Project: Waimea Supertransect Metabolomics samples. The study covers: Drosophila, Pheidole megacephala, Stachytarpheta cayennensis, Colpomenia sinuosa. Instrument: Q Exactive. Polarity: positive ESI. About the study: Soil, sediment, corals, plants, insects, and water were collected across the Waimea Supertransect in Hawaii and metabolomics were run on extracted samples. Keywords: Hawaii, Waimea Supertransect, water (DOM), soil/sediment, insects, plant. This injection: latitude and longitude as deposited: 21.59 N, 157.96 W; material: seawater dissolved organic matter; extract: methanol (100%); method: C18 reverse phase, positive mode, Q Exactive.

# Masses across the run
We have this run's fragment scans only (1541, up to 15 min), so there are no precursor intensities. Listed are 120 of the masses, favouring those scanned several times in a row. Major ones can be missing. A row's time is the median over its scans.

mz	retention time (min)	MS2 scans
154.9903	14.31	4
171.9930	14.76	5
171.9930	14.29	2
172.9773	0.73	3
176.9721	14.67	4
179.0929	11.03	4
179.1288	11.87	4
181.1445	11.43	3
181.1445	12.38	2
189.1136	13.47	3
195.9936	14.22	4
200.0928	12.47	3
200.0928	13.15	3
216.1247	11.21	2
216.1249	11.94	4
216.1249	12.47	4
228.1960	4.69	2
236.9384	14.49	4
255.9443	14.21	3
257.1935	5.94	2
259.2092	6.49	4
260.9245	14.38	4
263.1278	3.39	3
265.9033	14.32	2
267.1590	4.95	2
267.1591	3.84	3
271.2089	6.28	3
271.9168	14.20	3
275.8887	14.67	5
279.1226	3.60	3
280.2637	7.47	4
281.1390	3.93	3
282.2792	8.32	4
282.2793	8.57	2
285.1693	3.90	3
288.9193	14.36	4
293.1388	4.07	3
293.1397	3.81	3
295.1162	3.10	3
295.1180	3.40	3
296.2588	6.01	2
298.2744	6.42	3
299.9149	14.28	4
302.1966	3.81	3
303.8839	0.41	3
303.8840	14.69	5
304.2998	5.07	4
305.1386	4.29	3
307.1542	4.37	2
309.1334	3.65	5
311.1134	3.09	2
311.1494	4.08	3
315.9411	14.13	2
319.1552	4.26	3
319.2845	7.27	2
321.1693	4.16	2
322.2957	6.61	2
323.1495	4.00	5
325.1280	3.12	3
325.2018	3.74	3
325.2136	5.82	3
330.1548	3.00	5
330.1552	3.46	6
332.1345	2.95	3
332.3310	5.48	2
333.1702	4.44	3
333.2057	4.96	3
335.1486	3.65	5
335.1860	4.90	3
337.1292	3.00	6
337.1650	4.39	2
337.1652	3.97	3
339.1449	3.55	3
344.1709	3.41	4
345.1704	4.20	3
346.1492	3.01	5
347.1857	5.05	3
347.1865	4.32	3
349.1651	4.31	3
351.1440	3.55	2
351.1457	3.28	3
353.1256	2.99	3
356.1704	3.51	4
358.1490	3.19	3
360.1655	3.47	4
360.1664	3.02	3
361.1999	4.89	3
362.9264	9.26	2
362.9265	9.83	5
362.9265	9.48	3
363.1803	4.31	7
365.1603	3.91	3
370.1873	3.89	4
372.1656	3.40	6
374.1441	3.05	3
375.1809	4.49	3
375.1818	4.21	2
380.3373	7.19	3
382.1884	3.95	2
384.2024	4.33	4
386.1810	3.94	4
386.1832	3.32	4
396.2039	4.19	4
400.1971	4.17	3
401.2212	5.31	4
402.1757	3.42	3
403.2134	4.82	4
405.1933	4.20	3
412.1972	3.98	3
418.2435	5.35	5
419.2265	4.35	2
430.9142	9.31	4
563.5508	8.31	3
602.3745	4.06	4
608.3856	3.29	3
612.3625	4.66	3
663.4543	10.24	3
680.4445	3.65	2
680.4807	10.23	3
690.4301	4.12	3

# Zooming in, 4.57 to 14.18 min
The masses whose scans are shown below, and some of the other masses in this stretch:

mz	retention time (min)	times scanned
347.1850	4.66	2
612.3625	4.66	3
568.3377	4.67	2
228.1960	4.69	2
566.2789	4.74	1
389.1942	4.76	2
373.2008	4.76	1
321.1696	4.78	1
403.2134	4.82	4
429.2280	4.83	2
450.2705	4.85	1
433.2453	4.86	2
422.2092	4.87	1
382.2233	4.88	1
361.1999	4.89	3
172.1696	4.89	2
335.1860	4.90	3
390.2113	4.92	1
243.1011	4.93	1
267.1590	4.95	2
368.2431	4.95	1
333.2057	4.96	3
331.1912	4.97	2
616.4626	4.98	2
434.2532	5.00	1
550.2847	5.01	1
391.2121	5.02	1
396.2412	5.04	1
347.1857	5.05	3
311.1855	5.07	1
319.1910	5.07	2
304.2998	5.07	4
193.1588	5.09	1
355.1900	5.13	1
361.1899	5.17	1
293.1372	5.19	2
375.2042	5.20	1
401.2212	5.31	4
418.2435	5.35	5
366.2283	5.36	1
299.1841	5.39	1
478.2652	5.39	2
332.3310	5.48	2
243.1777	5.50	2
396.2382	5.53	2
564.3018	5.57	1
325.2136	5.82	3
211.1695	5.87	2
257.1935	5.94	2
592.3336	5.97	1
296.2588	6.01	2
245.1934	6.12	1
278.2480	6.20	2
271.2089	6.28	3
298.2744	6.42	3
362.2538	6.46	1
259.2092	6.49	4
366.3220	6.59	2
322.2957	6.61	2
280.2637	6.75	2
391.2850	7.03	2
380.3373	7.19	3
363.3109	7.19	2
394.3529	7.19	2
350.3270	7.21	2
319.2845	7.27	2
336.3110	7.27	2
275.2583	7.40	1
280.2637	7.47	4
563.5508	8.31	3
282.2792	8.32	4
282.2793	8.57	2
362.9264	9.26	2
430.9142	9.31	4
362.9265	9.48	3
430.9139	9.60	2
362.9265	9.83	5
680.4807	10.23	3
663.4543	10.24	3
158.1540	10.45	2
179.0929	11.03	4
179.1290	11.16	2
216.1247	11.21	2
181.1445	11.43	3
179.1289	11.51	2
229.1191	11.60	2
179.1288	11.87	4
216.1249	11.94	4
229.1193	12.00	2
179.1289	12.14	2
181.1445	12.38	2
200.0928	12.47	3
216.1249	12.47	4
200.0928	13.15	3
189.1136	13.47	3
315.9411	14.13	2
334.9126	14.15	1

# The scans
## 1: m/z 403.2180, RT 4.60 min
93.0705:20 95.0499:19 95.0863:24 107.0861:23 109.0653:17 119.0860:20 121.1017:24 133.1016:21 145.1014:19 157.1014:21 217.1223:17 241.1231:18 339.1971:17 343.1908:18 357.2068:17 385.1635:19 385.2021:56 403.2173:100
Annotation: Low-mass fragments fit 157.1014 C12H13+, 145.1014 C11H13+, 133.1016 C10H13+, 121.1017 C9H13+, 119.0860 C9H11+, 107.0861 C8H11+, 95.0863 C7H11+, 95.0499 C6H7O+, 93.0705 C7H9+.

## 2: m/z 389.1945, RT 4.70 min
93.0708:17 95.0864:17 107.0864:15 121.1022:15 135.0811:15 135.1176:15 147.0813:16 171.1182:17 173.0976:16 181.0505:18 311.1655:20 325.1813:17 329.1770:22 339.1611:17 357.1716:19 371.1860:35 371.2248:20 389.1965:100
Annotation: Ion formula C22H29O6+; adduct and structure open. This scan alone may not settle the call.
Assigned peaks: 93.0708 C7H9+; 95.0864 C7H11+; 107.0864 C8H11+; 121.1022 C9H13+; 135.0811 C9H11O+; 135.1176 C10H15+; 147.0813 C10H11O+; 171.1182 C13H15+; 173.0976 C12H13O+; 181.0505 C9H9O4+; 311.1655 C20H23O3+ (loss of C2H6O3); 325.1813 C21H25O3+ (loss of CH2O2 + H2O); 329.1770 C20H25O4+ (loss of C2H4O2); 339.1611 C21H23O4+; 357.1716 C21H25O5+ (loss of CH4O); 371.1860 C22H27O5+ (loss of H2O); 389.1965 precursor

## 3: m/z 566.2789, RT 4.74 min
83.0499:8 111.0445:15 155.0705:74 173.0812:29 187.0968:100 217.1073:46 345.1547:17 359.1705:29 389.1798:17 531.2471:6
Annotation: Ion C25H44NO13+, likely [M+NH4]+ of C25H40O13; structure open.
Assigned peaks: 83.0499 C5H7O+; 111.0445 C6H7O2+; 155.0705 C8H11O3+; 173.0812 C8H13O4+; 187.0968 C9H15O4+; 217.1073 C10H17O5+; 345.1547 C16H25O8+; 359.1705 C17H27O8+; 531.2471 C25H39O12+ (loss of H2O + NH3)

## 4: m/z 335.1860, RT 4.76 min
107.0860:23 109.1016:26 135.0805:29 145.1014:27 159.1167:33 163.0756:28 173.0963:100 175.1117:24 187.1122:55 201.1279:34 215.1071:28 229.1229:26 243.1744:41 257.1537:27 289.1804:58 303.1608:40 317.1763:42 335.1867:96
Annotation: Ion formula C19H27O5+; adduct and structure open.
Assigned peaks: 107.0860 C8H11+; 109.1016 C8H13+; 135.0805 C9H11O+; 145.1014 C11H13+; 159.1167 C12H15+; 163.0756 C10H11O2+; 173.0963 C12H13O+; 175.1117 C12H15O+; 187.1122 C13H15O+; 201.1279 C14H17O+; 215.1071 C14H15O2+; 229.1229 C15H17O2+; 243.1744 C17H23O+ (loss of C2H4O4); 257.1537 C17H21O2+ (loss of C2H6O3); 289.1804 C18H25O3+ (loss of CH2O2); 303.1608 C18H23O4+ (loss of CH4O); 317.1763 C19H25O4+ (loss of H2O); 335.1867 precursor

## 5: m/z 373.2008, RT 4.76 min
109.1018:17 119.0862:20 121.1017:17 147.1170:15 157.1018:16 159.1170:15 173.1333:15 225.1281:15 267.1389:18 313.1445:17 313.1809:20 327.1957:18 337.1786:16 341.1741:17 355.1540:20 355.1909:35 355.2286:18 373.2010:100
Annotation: Ion formula C22H29O5+; adduct and structure open.
Assigned peaks: 109.1018 C8H13+; 119.0862 C9H11+; 121.1017 C9H13+; 147.1170 C11H15+; 157.1018 C12H13+; 159.1170 C12H15+; 173.1333 C13H17+; 225.1281 C16H17O+; 267.1389 C18H19O2+; 313.1445 C19H21O4+ (loss of C3H8O); 313.1809 C20H25O3+ (loss of C2H4O2); 327.1957 C21H27O3+ (loss of CH2O2); 355.1909 C22H27O4+ (loss of H2O); 373.2010 precursor

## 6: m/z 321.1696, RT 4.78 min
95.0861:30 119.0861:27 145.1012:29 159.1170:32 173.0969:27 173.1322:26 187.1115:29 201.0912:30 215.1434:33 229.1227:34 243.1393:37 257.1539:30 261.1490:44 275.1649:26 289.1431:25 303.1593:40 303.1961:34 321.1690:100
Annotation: Ion C18H25O5+, likely [M+H]+ of C18H24O5; structure open.
Assigned peaks: 95.0861 C7H11+; 119.0861 C9H11+; 145.1012 C11H13+; 159.1170 C12H15+; 173.0969 C12H13O+; 201.0912 C13H13O2+; 215.1434 C15H19O+; 229.1227 C15H17O2+ (loss of C3H8O3); 243.1393 C16H19O2+ (loss of C2H6O3); 257.1539 C17H21O2+ (loss of CH2O2 + H2O); 261.1490 C16H21O3+ (loss of C2H4O2); 275.1649 C17H23O3+ (loss of CH2O2); 303.1593 C18H23O4+ (loss of H2O); 321.1690 precursor

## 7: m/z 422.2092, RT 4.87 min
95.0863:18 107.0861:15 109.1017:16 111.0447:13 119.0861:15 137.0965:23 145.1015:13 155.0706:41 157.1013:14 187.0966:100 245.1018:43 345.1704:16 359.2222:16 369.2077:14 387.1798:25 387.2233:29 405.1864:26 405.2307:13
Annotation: Low-mass fragments fit 157.1013 C12H13+, 145.1015 C11H13+, 119.0861 C9H11+, 111.0447 C6H7O2+, 109.1017 C8H13+, 107.0861 C8H11+, 95.0863 C7H11+.

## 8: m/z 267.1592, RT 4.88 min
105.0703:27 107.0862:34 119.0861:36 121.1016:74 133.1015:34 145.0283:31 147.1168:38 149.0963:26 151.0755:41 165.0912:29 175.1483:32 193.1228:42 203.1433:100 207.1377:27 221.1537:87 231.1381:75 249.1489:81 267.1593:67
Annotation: Ion formula C15H23O4+; adduct and structure open. Likely class: Prenol lipids.
Assigned peaks: 105.0703 C8H9+; 107.0862 C8H11+; 119.0861 C9H11+; 121.1016 C9H13+; 133.1015 C10H13+; 145.0283 C9H5O2+; 147.1168 C11H15+; 149.0963 C10H13O+; 151.0755 C9H11O2+; 165.0912 C10H13O2+; 175.1483 C13H19+ (loss of C2H4O4); 193.1228 C12H17O2+ (loss of C3H6O2); 203.1433 C14H19O+ (loss of CH2O2 + H2O); 221.1537 C14H21O2+ (loss of CH2O2); 231.1381 C15H19O2+ (loss of 2 H2O); 249.1489 C15H21O3+ (loss of H2O); 267.1593 precursor

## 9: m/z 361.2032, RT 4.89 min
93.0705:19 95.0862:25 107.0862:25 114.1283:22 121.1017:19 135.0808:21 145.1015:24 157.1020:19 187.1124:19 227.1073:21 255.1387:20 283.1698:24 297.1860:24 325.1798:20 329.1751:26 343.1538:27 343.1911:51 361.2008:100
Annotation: Ion formula C21H29O5+; adduct and structure open.
Assigned peaks: 93.0705 C7H9+; 95.0862 C7H11+; 107.0862 C8H11+; 121.1017 C9H13+; 135.0808 C9H11O+; 145.1015 C11H13+; 157.1020 C12H13+; 187.1124 C13H15O+; 227.1073 C15H15O2+; 255.1387 C17H19O2+; 283.1698 C19H23O2+ (loss of C2H6O3); 297.1860 C20H25O2+ (loss of CH2O2 + H2O); 325.1798 C21H25O3+ (loss of 2 H2O); 329.1751 C20H25O4+ (loss of CH4O); 343.1911 C21H27O4+ (loss of H2O); 361.2008 precursor

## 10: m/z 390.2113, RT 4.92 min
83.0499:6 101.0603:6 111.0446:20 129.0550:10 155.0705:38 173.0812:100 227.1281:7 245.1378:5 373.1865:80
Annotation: Ion C18H32NO8+, likely [M+NH4]+ of C18H28O8; structure open. Likely class: Carboxylic acids and derivatives.
Possible structures for C18H28O8 [M+NH4]+ (probability): O=C1CCCCC(=O)OCCOC(=O)CCCCC(=O)OCCCCO1 (in silico), p=11%; something else, p=89%
Assigned peaks: 83.0499 C5H7O+; 101.0603 C5H9O2+; 111.0446 C6H7O2+; 129.0550 C6H9O3+; 155.0705 C8H11O3+; 173.0812 C8H13O4+; 227.1281 C12H19O4+; 373.1865 C18H29O8+ (loss of NH3)

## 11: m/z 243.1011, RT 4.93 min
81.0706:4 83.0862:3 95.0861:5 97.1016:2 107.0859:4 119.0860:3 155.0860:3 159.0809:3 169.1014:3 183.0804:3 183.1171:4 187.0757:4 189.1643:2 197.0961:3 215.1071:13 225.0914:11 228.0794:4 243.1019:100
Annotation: Ion formula C15H15O3+; adduct and structure open.
Assigned peaks: 81.0706 C6H9+; 95.0861 C7H11+; 107.0859 C8H11+; 119.0860 C9H11+; 155.0860 C12H11+ (loss of C3H4O3); 159.0809 C11H11O+ (loss of C4H4O2); 169.1014 C13H13+ (loss of C2H2O3); 183.0804 C13H11O+ (loss of C2H4O2); 187.0757 C12H11O2+ (loss of C3H4O); 197.0961 C14H13O+ (loss of CH2O2); 215.1071 C14H15O2+ (loss of CO); 225.0914 C15H13O2+ (loss of H2O); 228.0794 C14H12O3+•; 243.1019 precursor

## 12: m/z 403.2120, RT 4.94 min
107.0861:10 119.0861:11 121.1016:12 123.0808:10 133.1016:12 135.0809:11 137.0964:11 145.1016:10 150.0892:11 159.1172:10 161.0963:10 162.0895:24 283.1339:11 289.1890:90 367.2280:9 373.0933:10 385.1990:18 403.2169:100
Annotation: Low-mass fragments fit 159.1172 C12H15+, 145.1016 C11H13+, 133.1016 C10H13+, 121.1016 C9H13+, 119.0861 C9H11+, 107.0861 C8H11+.

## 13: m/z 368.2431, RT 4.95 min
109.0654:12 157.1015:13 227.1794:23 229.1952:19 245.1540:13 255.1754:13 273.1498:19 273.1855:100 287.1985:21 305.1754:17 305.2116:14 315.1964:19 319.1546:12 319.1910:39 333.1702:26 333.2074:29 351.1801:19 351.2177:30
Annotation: Ion C20H34NO5+, likely [M+NH4]+ of C20H30O5; structure open.
Assigned peaks: 109.0654 C7H9O+; 157.1015 C12H13+; 227.1794 C17H23+; 229.1952 C17H25+; 255.1754 C18H23O+; 273.1498 C17H21O3+; 273.1855 C18H25O2+; 305.1754 C18H25O4+; 305.2116 C19H29O3+ (loss of CH5NO2); 315.1964 C20H27O3+ (loss of 2 H2O + NH3); 319.1910 C19H27O4+; 333.2074 C20H29O4+ (loss of H2O + NH3); 351.2177 C20H31O5+ (loss of NH3)

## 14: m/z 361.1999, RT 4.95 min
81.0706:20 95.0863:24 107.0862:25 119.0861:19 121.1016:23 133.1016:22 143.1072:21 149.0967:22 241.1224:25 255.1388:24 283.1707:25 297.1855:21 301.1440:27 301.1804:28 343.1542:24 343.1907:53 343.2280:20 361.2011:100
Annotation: Best ion formula, uncertain: C21H29O5+.
Assigned peaks: 81.0706 C6H9+; 95.0863 C7H11+; 107.0862 C8H11+; 119.0861 C9H11+; 121.1016 C9H13+; 133.1016 C10H13+; 143.1072 C8H15O2+; 149.0967 C10H13O+; 241.1224 C16H17O2+; 255.1388 C17H19O2+; 283.1707 C19H23O2+ (loss of C2H6O3); 297.1855 C20H25O2+ (loss of CH2O2 + H2O); 301.1440 C18H21O4+ (loss of C3H8O); 301.1804 C19H25O3+ (loss of C2H4O2); 343.1907 C21H27O4+ (loss of H2O); 361.2011 precursor

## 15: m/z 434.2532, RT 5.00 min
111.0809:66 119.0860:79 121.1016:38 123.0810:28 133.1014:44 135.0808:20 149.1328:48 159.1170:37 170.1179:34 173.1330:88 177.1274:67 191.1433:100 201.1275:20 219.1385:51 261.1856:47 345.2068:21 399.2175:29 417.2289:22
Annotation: Ion formula C24H36NO6+; adduct and structure open.
Assigned peaks: 111.0809 C7H11O+; 119.0860 C9H11+; 121.1016 C9H13+; 123.0810 C8H11O+; 133.1014 C10H13+; 135.0808 C9H11O+; 149.1328 C11H17+; 159.1170 C12H15+; 170.1179 C9H16NO2+; 173.1330 C13H17+; 177.1274 C12H17O+; 191.1433 C13H19O+; 201.1275 C14H17O+; 219.1385 C14H19O2+; 261.1856 C17H25O2+; 345.2068 C21H29O4+ (loss of C3H7NO2); 399.2175 C24H31O5+ (loss of H2O + NH3); 417.2289 C24H33O6+ (loss of NH3)

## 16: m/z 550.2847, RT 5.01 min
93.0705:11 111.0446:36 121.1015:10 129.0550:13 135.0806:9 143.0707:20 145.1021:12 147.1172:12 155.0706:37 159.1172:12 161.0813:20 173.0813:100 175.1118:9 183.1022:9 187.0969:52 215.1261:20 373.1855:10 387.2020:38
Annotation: Ion C25H44NO12+, likely [M+NH4]+ of C25H40O12; structure open. Likely class: Carboxylic acids and derivatives.
Assigned peaks: 93.0705 C7H9+; 111.0446 C6H7O2+; 121.1015 C9H13+; 129.0550 C6H9O3+; 135.0806 C9H11O+; 143.0707 C7H11O3+; 145.1021 C11H13+; 147.1172 C11H15+; 155.0706 C8H11O3+; 159.1172 C12H15+; 161.0813 C7H13O4+; 173.0813 C8H13O4+; 175.1118 C12H15O+; 183.1022 C10H15O3+; 187.0969 C9H15O4+; 373.1855 C18H29O8+; 387.2020 C19H31O8+

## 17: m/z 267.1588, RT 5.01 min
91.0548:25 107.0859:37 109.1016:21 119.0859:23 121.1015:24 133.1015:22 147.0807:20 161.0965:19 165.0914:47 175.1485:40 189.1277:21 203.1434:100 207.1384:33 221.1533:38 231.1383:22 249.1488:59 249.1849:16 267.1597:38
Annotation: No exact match. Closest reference: parthenolide, C=C1C(=O)OC2C1CCC(C)=CCCC1(C)OC21 ([M+H]+ 249.1485), shifted by +18.0106 (+H2O). Ion formula C15H23O4+. Probably water added: a hydrated form, or a less dehydrated ion of the same compound; the site is not known. Treat the relationship as a lead only.
Assigned peaks: 91.0548 C7H7+; 107.0859 C8H11+; 109.1016 C8H13+; 119.0859 C9H11+; 121.1015 C9H13+; 133.1015 C10H13+; 147.0807 C10H11O+; 161.0965 C11H13O+; 165.0914 C10H13O2+; 175.1485 C13H19+ (loss of C2H4O4); 189.1277 C13H17O+ (loss of C2H6O3); 203.1434 C14H19O+ (loss of CH2O2 + H2O); 207.1384 C13H19O2+ (loss of C2H4O2); 231.1383 C15H19O2+ (loss of 2 H2O); 249.1488 C15H21O3+ (loss of H2O); 267.1597 precursor

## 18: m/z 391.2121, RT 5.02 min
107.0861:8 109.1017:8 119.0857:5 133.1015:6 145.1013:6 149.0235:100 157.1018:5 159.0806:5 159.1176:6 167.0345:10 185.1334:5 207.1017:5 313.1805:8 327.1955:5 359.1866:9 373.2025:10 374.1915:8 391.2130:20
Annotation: Ion formula C22H31O6+; adduct and structure open.
Assigned peaks: 107.0861 C8H11+; 109.1017 C8H13+; 119.0857 C9H11+; 133.1015 C10H13+; 145.1013 C11H13+; 149.0235 C8H5O3+; 157.1018 C12H13+; 159.0806 C11H11O+; 159.1176 C12H15+; 167.0345 C8H7O4+; 185.1334 C14H17+; 207.1017 C12H15O3+; 313.1805 C20H25O3+ (loss of C2H6O3); 327.1955 C21H27O3+ (loss of CH2O2 + H2O); 359.1866 C21H27O5+ (loss of CH4O); 373.2025 C22H29O5+ (loss of H2O); 391.2130 precursor

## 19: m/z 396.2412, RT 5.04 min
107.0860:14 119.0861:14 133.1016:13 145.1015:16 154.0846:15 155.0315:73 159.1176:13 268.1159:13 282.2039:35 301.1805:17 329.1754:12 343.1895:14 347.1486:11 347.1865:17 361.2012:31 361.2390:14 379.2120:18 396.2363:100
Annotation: Low-mass fragments fit 159.1176 C12H15+, 145.1015 C11H13+, 133.1016 C10H13+, 119.0861 C9H11+, 107.0860 C8H11+.

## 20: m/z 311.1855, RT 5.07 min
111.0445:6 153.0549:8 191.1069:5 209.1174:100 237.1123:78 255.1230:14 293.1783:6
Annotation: Best ion formula, uncertain: C17H27O5+.
Assigned peaks: 111.0445 C6H7O2+; 153.0549 C8H9O3+; 191.1069 C12H15O2+; 209.1174 C12H17O3+; 237.1123 C13H17O4+ (loss of C4H10O); 255.1230 C13H19O5+ (loss of C4H8)

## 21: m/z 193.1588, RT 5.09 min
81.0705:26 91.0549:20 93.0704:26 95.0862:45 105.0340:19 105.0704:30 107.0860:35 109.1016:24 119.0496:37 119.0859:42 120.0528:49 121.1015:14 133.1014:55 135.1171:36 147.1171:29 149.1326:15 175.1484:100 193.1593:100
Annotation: Ion formula C13H21O+; adduct and structure open. Possibly formed in the source.
Assigned peaks: 81.0705 C6H9+; 91.0549 C7H7+; 93.0704 C7H9+; 95.0862 C7H11+ (loss of C6H10O); 105.0704 C8H9+ (loss of C5H12O); 107.0860 C8H11+ (loss of C5H10O); 109.1016 C8H13+ (loss of C5H8O); 119.0859 C9H11+ (loss of C4H10O); 121.1015 C9H13+ (loss of C4H8O); 133.1014 C10H13+ (loss of C3H8O); 135.1171 C10H15+ (loss of C3H6O); 147.1171 C11H15+ (loss of C2H6O); 149.1326 C11H17+ (loss of C2H4O); 175.1484 C13H19+ (loss of H2O); 193.1593 precursor

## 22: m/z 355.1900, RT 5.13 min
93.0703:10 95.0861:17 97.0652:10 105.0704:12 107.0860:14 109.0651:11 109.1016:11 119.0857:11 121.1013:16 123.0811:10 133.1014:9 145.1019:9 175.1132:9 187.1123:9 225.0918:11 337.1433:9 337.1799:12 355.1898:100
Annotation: Ion formula C22H27O4+; adduct and structure open.
Assigned peaks: 93.0703 C7H9+; 95.0861 C7H11+; 97.0652 C6H9O+; 105.0704 C8H9+; 107.0860 C8H11+; 109.0651 C7H9O+; 109.1016 C8H13+; 119.0857 C9H11+; 121.1013 C9H13+; 123.0811 C8H11O+; 133.1014 C10H13+; 145.1019 C11H13+; 175.1132 C12H15O+; 187.1123 C13H15O+; 225.0918 C15H13O2+; 337.1799 C22H25O3+ (loss of H2O); 355.1898 precursor

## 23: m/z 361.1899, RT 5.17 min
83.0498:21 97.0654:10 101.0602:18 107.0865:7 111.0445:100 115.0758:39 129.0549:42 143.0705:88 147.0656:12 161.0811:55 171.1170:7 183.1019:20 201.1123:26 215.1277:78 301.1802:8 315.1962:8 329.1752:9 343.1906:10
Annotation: Low-mass fragments fit 171.1170 C13H15+, 107.0865 C8H11+, 97.0654 C6H9O+, 83.0498 C5H7O+.

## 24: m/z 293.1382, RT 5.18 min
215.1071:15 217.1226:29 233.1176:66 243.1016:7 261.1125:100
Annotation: Best ion formula, uncertain: C16H21O5+. This scan alone may not settle the call.
Assigned peaks: 215.1071 C14H15O2+ (loss of C2H6O3); 217.1226 C14H17O2+ (loss of C2H4O3); 233.1176 C14H17O3+ (loss of C2H4O2); 243.1016 C15H15O3+; 261.1125 C15H17O4+ (loss of CH4O)

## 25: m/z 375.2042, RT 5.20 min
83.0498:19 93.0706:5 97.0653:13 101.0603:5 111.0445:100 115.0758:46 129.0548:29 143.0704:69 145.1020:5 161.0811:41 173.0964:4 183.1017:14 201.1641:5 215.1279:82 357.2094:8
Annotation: Ion C18H31O8+, likely [M+H]+ of C18H30O8; structure open.
Possible structures for C18H30O8 [M+H]+ (probability): COC(=O)CCCCC(=O)OCCCCOC(=O)CCCCC(=O)OC, p=16%; something else, p=84%
Assigned peaks: 83.0498 C5H7O+; 93.0706 C7H9+; 97.0653 C6H9O+; 101.0603 C5H9O2+; 111.0445 C6H7O2+; 115.0758 C6H11O2+; 129.0548 C6H9O3+; 143.0704 C7H11O3+; 145.1020 C11H13+; 161.0811 C7H13O4+; 173.0964 C12H13O+; 183.1017 C10H15O3+; 201.1641 C15H21+; 215.1279 C11H19O4+

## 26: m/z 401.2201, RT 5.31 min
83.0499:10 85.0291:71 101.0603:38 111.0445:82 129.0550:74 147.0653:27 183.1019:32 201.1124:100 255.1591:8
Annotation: Ion formula C20H33O8+; adduct and structure open. Likely class: Carboxylic acids and derivatives.
Assigned peaks: 83.0499 C5H7O+; 85.0291 C4H5O2+; 101.0603 C5H9O2+; 111.0445 C6H7O2+; 129.0550 C6H9O3+; 147.0653 C6H11O4+; 183.1019 C10H15O3+; 201.1124 C10H17O4+; 255.1591 C14H23O4+

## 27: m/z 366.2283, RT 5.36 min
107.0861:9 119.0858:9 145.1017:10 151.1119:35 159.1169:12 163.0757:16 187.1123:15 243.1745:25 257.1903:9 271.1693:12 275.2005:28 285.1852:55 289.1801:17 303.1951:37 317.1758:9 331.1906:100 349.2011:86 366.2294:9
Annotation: Ion C20H32NO5+, likely [M+NH4]+ of C20H28O5; structure open. Likely class: Prenol lipids.
Assigned peaks: 107.0861 C8H11+; 119.0858 C9H11+; 145.1017 C11H13+; 151.1119 C10H15O+; 159.1169 C12H15+; 163.0757 C10H11O2+; 187.1123 C13H15O+; 243.1745 C17H23O+; 257.1903 C18H25O+; 271.1693 C18H23O2+; 275.2005 C18H27O2+ (loss of C2H5NO3); 285.1852 C19H25O2+; 289.1801 C18H25O3+ (loss of C2H7NO2); 317.1758 C19H25O4+; 331.1906 C20H27O4+ (loss of H2O + NH3); 349.2011 C20H29O5+ (loss of NH3); 366.2294 precursor

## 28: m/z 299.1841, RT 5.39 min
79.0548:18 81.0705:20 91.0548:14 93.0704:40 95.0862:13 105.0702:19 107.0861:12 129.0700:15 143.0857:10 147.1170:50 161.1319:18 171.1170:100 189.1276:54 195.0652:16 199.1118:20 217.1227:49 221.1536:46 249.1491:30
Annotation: Best ion formula, uncertain: C16H27O5+. This ion alone may not settle the call.
Assigned peaks: 79.0548 C6H7+; 81.0705 C6H9+; 91.0548 C7H7+; 93.0704 C7H9+; 95.0862 C7H11+; 105.0702 C8H9+; 107.0861 C8H11+; 129.0700 C10H9+; 143.0857 C11H11+; 147.1170 C11H15+; 171.1170 C13H15+; 189.1276 C13H17O+; 199.1118 C14H15O+; 217.1227 C14H17O2+; 221.1536 C14H21O2+ (loss of C2H6O3); 249.1491 C15H21O3+

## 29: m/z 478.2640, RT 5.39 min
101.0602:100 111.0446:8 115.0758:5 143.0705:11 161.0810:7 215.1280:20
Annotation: Ion C22H40NO10+, likely [M+NH4]+ of C22H36O10; structure open. Likely class: Carboxylic acids and derivatives.
Assigned peaks: 101.0602 C5H9O2+; 111.0446 C6H7O2+; 115.0758 C6H11O2+; 143.0705 C7H11O3+; 161.0810 C7H13O4+; 215.1280 C11H19O4+

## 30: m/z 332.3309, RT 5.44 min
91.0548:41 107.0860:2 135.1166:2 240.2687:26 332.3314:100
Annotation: Ion formula C23H42N+; adduct and structure open. Likely class: Benzene and substituted derivatives.
Assigned peaks: 91.0548 C7H7+; 107.0860 C8H11+; 135.1166 C10H15+; 240.2687 C16H34N+ (loss of C7H8); 332.3314 precursor

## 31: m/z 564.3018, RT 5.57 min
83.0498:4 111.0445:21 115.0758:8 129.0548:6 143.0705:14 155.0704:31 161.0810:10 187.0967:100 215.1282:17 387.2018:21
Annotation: Ion C26H46NO12+, likely [M+NH4]+ of C26H42O12; structure open. Likely class: Carboxylic acids and derivatives.
Assigned peaks: 83.0498 C5H7O+; 111.0445 C6H7O2+; 115.0758 C6H11O2+; 129.0548 C6H9O3+; 143.0705 C7H11O3+; 155.0704 C8H11O3+; 161.0810 C7H13O4+; 187.0967 C9H15O4+; 215.1282 C11H19O4+; 387.2018 C19H31O8+

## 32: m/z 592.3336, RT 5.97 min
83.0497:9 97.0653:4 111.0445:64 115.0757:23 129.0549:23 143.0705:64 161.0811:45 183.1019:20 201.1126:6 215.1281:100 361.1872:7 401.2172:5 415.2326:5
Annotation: Ion C28H50NO12+, likely [M+NH4]+ of C28H46O12; structure open.
Assigned peaks: 83.0497 C5H7O+; 97.0653 C6H9O+; 111.0445 C6H7O2+; 115.0757 C6H11O2+; 129.0549 C6H9O3+; 143.0705 C7H11O3+; 161.0811 C7H13O4+; 183.1019 C10H15O3+; 201.1126 C10H17O4+; 215.1281 C11H19O4+; 361.1872 C17H29O8+; 401.2172 C20H33O8+; 415.2326 C21H35O8+

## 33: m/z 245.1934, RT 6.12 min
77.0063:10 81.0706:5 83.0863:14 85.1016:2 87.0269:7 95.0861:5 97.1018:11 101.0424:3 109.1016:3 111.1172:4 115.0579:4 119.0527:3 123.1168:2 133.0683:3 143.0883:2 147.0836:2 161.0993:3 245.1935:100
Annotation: Ion C14H29OS+, likely [M+H]+ of C14H28OS; structure open.
Assigned peaks: 77.0063 C2H5OS+; 81.0706 C6H9+; 83.0863 C6H11+; 85.1016 C6H13+; 87.0269 C4H7S+; 95.0861 C7H11+; 97.1018 C7H13+; 101.0424 C5H9S+; 109.1016 C8H13+; 111.1172 C8H15+; 115.0579 C6H11S+; 119.0527 C5H11OS+; 123.1168 C9H15+; 133.0683 C6H13OS+; 147.0836 C7H15OS+ (loss of C7H14); 161.0993 C8H17OS+ (loss of C6H12); 245.1935 precursor

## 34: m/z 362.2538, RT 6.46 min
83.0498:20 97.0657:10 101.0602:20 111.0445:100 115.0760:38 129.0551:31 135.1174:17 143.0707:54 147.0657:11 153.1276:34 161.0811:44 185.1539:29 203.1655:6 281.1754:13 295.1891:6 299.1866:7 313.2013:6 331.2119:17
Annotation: Ion C18H36NO6+, likely [M+NH4]+ of C18H32O6; structure open. Likely class: Fatty Acyls.
Assigned peaks: 83.0498 C5H7O+; 97.0657 C6H9O+; 101.0602 C5H9O2+; 111.0445 C6H7O2+; 115.0760 C6H11O2+; 129.0551 C6H9O3+; 135.1174 C10H15+; 143.0707 C7H11O3+; 147.0657 C6H11O4+; 153.1276 C10H17O+; 161.0811 C7H13O4+; 185.1539 C11H21O2+; 203.1655 C11H23O3+; 281.1754 C16H25O4+; 299.1866 C16H27O5+; 313.2013 C17H29O5+; 331.2119 C17H31O6+ (loss of CH5N)

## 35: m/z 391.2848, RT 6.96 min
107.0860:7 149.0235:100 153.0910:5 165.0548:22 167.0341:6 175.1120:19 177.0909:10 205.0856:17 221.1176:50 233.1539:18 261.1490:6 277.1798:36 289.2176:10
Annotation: Ion C24H39O4+, likely [M+H]+ of C24H38O4; structure open.
Assigned peaks: 107.0860 C8H11+; 149.0235 C8H5O3+; 153.0910 C9H13O2+; 165.0548 C9H9O3+; 167.0341 C8H7O4+; 175.1120 C12H15O+; 177.0909 C11H13O2+; 221.1176 C13H17O3+; 233.1539 C15H21O2+; 261.1490 C16H21O3+; 277.1798 C17H25O3+; 289.2176 C19H29O2+

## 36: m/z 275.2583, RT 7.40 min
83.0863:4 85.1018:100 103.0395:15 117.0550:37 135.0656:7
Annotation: Best ion formula, uncertain: C16H35O3+.
Possible structures for C16H34O3 [M+H]+ (probability): 2-(2-dodecoxyethoxy)ethanol, CCCCCCCCCCCCOCCOCCO, p=26%; something else, p=74%
Assigned peaks: 83.0863 C6H11+; 85.1018 C6H13+

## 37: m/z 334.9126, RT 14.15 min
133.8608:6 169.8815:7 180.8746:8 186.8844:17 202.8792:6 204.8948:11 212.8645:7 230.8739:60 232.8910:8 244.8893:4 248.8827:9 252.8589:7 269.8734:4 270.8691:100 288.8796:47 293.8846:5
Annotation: Reads as inorganic or metal-containing ion.

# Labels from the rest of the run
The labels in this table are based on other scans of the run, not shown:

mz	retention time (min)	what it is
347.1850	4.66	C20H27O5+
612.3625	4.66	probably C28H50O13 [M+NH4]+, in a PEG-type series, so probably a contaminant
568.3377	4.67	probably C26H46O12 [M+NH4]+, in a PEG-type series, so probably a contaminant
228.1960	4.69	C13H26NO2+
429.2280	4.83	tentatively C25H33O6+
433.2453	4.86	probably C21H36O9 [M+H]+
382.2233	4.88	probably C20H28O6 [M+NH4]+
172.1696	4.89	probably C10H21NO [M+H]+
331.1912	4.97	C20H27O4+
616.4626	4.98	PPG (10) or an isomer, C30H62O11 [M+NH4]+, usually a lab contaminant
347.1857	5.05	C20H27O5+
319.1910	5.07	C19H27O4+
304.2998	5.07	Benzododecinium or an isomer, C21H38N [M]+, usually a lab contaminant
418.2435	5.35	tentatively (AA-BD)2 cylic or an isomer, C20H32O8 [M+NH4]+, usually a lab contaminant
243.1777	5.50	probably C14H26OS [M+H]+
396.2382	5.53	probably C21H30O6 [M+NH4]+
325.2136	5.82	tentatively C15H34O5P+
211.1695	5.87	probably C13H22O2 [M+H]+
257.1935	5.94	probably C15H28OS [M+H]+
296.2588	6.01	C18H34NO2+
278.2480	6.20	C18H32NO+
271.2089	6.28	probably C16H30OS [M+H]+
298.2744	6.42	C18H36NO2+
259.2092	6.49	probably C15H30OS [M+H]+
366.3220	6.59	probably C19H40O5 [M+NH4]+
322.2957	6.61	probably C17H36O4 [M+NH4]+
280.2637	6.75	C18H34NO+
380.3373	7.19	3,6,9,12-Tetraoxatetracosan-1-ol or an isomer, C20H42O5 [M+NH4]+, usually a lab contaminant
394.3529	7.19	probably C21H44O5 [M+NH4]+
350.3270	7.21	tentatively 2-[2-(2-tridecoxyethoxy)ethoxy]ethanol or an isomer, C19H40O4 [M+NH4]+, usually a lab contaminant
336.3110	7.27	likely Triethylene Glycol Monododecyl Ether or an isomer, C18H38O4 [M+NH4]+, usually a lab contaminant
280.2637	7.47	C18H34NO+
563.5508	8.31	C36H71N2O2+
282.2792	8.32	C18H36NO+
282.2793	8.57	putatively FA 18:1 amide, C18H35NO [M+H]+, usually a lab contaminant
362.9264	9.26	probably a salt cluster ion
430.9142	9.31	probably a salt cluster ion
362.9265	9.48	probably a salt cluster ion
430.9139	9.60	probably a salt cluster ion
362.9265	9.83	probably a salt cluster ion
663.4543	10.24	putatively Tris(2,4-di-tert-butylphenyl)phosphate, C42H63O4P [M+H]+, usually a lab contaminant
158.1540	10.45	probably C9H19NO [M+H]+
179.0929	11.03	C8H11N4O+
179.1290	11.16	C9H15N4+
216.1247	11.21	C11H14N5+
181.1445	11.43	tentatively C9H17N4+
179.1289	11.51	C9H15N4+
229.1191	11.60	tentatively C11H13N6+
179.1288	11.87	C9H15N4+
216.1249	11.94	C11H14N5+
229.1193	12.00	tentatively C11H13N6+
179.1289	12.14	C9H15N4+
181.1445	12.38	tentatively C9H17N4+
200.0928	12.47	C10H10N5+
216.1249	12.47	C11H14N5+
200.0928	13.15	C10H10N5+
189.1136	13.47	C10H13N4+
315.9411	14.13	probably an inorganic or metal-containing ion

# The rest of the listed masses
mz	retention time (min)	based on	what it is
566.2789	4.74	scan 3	probably C25H40O13 [M+NH4]+
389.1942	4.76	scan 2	probably C22H29O6+
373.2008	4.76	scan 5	C22H29O5+
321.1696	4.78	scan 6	probably C18H24O5 [M+H]+
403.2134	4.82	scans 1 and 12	not assigned
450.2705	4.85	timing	probably [M+NH4]+ of the molecule that gives 433.2453 (C21H36O9)
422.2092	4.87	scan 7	not assigned
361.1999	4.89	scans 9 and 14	C21H29O5+
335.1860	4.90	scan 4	C19H27O5+
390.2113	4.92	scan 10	probably C18H28O8 [M+NH4]+
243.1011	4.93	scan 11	C15H15O3+
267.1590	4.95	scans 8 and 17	C15H23O4+
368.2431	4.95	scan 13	probably C20H30O5 [M+NH4]+
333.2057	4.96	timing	probably [M+H-H2O]+ of the molecule that gives 368.2431 (C20H30O5)
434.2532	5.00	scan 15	C24H36NO6+
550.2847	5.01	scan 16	probably C25H40O12 [M+NH4]+
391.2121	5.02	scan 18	C22H31O6+
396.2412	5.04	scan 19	not assigned
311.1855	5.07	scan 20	tentatively C17H27O5+
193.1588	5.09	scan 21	C13H21O+
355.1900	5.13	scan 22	C22H27O4+
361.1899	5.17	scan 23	not assigned
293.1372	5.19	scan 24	tentatively C16H21O5+
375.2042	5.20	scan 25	probably C18H30O8 [M+H]+
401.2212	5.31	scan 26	C20H33O8+
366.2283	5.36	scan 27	probably C20H28O5 [M+NH4]+
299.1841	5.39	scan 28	tentatively C16H27O5+
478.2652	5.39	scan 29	probably C22H36O10 [M+NH4]+
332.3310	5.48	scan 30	C23H42N+
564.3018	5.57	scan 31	probably C26H42O12 [M+NH4]+
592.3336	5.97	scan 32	probably C28H46O12 [M+NH4]+
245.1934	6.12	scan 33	probably C14H28OS [M+H]+
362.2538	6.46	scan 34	probably C18H32O6 [M+NH4]+
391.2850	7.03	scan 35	probably C24H38O4 [M+H]+
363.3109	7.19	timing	probably [M+H]+ of the molecule that gives 380.3373 (3,6,9,12-Tetraoxatetracosan-1-ol or an isomer), usually a lab contaminant
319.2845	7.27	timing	probably [M+H]+ of the molecule that gives 336.3110 (likely Triethylene Glycol Monododecyl Ether or an isomer), usually a lab contaminant
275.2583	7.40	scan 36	tentatively C16H35O3+
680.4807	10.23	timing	probably [M+NH4]+ of the molecule that gives 663.4543 (putatively Tris(2,4-di-tert-butylphenyl)phosphate), usually a lab contaminant
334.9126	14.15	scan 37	probably an inorganic or metal-containing ion

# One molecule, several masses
- At 4.86 min, 2 masses probably come from one molecule, C21H36O9: 433.2453 [M+H]+ and 450.2705 [M+NH4]+.
- At 4.95 min, 2 masses probably come from one molecule, C20H30O5: 368.2431 [M+NH4]+ and 333.2057 [M+H-H2O]+.
- At 7.19 min, 2 masses probably come from one molecule, 3,6,9,12-Tetraoxatetracosan-1-ol or an isomer (C20H42O5), usually a lab contaminant: 380.3373 [M+NH4]+ and 363.3109 [M+H]+.
- At 7.27 min, 2 masses probably come from one molecule, likely Triethylene Glycol Monododecyl Ether or an isomer (C18H38O4), usually a lab contaminant: 336.3110 [M+NH4]+ and 319.2845 [M+H]+.
- At 10.24 min, 2 masses probably come from one molecule, putatively Tris(2,4-di-tert-butylphenyl)phosphate (C42H63O4P), usually a lab contaminant: 663.4543 [M+H]+ and 680.4807 [M+NH4]+.